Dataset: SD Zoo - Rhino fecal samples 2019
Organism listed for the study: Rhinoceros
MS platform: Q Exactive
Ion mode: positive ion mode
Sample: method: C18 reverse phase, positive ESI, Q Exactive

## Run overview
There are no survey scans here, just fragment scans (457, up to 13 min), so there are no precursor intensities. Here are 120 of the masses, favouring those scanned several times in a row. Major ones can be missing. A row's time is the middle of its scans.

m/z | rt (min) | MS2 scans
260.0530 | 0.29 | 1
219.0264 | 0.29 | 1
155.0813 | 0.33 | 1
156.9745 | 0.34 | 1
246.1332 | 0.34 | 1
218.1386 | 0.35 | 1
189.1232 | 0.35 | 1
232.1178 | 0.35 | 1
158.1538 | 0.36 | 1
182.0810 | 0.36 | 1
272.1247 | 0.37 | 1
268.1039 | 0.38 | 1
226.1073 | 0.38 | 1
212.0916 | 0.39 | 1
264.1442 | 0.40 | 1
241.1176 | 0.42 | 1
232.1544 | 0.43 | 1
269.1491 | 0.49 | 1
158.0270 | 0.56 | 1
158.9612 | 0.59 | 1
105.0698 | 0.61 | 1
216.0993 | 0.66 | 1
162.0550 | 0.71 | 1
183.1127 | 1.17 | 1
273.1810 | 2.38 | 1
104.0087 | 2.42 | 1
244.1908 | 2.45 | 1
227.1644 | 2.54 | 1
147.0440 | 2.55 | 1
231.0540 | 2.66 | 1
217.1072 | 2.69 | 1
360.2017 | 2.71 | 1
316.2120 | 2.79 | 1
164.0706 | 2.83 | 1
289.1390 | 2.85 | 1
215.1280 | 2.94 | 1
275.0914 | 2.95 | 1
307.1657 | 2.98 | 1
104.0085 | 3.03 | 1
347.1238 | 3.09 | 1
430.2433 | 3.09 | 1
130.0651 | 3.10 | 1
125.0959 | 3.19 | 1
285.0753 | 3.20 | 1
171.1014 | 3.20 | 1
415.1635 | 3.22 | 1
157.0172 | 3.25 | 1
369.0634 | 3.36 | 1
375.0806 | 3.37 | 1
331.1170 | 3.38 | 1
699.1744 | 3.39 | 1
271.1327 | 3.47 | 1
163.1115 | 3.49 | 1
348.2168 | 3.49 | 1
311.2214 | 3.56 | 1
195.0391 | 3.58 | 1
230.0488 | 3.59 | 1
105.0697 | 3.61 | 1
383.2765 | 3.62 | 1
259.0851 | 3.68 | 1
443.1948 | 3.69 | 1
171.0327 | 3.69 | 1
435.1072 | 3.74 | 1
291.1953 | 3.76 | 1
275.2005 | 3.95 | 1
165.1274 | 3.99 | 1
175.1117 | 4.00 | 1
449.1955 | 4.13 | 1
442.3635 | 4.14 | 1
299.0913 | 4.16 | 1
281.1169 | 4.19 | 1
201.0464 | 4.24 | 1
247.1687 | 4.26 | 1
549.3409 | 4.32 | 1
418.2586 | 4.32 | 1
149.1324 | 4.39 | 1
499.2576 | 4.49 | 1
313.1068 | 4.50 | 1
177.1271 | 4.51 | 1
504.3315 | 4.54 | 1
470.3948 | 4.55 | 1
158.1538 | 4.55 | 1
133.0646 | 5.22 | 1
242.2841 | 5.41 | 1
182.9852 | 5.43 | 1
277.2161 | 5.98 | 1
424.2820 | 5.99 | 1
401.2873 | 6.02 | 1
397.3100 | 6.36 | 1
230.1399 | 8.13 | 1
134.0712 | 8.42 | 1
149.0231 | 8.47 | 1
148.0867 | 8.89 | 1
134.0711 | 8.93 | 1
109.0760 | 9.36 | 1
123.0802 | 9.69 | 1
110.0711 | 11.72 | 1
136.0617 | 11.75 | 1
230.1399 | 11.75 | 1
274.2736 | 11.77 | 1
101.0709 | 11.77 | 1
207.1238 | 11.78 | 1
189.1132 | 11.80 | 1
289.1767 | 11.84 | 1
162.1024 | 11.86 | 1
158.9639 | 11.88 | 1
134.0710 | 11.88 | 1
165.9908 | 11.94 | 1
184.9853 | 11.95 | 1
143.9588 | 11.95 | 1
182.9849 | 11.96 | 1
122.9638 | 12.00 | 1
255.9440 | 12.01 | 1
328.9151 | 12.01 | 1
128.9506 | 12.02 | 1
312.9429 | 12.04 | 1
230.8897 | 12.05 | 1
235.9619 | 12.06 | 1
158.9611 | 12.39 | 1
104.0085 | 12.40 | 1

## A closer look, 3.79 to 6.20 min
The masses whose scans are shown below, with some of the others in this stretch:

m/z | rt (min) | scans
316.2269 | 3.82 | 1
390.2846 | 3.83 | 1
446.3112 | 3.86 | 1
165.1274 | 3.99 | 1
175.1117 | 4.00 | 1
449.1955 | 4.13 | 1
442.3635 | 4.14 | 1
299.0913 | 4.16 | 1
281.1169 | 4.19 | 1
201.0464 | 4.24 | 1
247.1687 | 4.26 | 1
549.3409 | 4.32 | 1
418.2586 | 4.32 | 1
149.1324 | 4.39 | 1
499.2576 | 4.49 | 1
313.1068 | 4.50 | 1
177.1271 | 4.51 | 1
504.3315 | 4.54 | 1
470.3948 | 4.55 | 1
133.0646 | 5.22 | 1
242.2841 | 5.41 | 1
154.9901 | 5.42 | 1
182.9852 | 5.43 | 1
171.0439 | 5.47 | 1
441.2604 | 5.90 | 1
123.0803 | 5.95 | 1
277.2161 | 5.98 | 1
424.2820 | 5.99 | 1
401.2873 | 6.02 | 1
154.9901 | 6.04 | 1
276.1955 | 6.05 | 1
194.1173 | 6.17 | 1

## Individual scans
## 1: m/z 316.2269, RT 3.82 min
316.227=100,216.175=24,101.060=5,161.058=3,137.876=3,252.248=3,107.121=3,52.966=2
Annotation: Likely formula C20H29NO2 ([M+H]+, ion C20H30NO2+).

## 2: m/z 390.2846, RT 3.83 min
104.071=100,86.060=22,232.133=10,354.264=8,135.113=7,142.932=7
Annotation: Ion formula probably C20H40NO6+.

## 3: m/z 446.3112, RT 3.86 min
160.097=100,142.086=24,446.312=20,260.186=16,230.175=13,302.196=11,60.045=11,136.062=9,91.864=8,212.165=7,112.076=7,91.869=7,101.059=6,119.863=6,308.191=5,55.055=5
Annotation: Ion formula probably C23H44NO7+.
Candidates for C23H43NO7 [M+H]+, with the chance of each:
CCC1CCC(C)C(OC2C(C)CC(C)C(OC3OCC(C)(O)C(NC)C3O)C2O)O1: 33%
not listed: 67%

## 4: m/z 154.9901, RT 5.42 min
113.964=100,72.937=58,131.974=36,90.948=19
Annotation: Reads as inorganic or metal-containing ion.

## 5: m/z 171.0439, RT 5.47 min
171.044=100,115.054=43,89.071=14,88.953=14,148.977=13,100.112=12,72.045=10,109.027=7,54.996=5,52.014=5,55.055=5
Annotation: Ion formula probably C11H7O2+.

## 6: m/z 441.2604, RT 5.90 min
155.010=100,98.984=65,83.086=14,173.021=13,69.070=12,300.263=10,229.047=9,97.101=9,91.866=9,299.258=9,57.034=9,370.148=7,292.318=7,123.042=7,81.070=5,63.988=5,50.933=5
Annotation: Fragment formulas: 173.021 C3H10O6P+, 155.010 C3H8O5P+, 98.984 H4O4P+, 83.086 C6H11+. Tentatively the lipid LPG O-14:1 (C20H41O8P, [M+H]+).

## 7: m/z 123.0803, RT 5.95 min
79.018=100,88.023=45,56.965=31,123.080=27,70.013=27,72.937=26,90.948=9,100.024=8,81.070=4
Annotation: Likely formula C8H10O ([M+H]+, ion C8H11O+). Some main peaks are unassigned, so the spectrum may be mixed.

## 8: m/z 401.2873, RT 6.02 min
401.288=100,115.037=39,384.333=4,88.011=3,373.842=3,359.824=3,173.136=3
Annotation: Likely formula C20H42O6 ([M+Na]+, ion C20H42NaO6+). This scan alone may not settle the call.

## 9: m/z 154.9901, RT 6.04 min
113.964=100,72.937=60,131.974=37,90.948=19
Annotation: Reads as inorganic or metal-containing ion.

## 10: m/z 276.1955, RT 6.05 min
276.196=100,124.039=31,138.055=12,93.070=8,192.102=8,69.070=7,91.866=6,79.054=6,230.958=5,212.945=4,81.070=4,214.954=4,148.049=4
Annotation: Likely formula C17H25NO2 ([M+H]+, ion C17H26NO2+).
Candidates for C17H25NO2 [M+H]+, with the chance of each:
Menthyl anthranilate, CC1CCC(C(C)C)C(OC(=O)c2ccccc2N)C1: 32%
CCC1Oc2cc[nH]c(=O)c2C2C(C)CC(C)CC12C: 11%
CCC1C2c3c(cc[nH]c3=O)OC1(C)CC(C)CC2C: 9%
undec-10-enyl pyridine-3-carboxylate, C=CCCCCCCCCCOC(=O)c1cccnc1: 7%
undec-10-enyl pyridine-4-carboxylate, C=CCCCCCCCCCOC(=O)c1ccncc1: 6%
not listed: 35%

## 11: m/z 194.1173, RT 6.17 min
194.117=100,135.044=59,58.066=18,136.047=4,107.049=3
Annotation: Tentatively (4-carboxyphenyl)methyl-trimethylazanium, C[N+](C)(C)Cc1ccc(C(=O)O)cc1 (C11H16NO2, [M]+).
Candidates for C11H16NO2 [M]+, with the chance of each:
(4-carboxyphenyl)methyl-trimethylazanium, C[N+](C)(C)Cc1ccc(C(=O)O)cc1: 58%
(3-carboxyphenyl)methyl-trimethylazanium, C[N+](C)(C)Cc1cccc(C(=O)O)c1: 6%
not listed: 36%

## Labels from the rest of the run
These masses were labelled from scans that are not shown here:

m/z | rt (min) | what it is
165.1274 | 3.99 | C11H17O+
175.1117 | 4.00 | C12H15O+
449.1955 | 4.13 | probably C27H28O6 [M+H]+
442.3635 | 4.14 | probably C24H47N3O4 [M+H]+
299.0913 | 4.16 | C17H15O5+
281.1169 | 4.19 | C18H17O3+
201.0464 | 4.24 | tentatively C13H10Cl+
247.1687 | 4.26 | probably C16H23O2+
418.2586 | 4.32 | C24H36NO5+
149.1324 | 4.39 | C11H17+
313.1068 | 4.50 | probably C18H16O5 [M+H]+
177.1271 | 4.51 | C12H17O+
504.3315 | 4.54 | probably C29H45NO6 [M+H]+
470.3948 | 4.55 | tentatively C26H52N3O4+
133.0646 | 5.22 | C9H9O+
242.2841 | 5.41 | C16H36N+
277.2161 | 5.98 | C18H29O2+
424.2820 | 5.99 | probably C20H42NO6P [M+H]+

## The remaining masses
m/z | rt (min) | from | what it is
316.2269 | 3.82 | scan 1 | probably C20H29NO2 [M+H]+
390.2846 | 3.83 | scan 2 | tentatively C20H40NO6+
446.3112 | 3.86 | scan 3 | tentatively C23H44NO7+
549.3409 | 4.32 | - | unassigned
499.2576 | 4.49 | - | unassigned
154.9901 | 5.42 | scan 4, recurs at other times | probably an inorganic or metal-containing ion (perhaps background, or a peak's tail)
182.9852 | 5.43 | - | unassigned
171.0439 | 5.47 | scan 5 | tentatively C11H7O2+
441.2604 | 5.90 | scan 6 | tentatively LPG O-14:1, C20H41O8P [M+H]+
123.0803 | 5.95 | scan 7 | probably C8H10O [M+H]+ (the spectrum may be mixed)
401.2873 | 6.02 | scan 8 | probably C20H42O6 [M+Na]+
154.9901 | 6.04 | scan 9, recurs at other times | probably an inorganic or metal-containing ion (perhaps background, or a peak's tail)
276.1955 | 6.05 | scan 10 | probably C17H25NO2 [M+H]+
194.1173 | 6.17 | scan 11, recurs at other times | tentatively (4-carboxyphenyl)methyl-trimethylazanium, C11H16NO2 [M]+, usually a lab contaminant (perhaps background, or a peak's tail)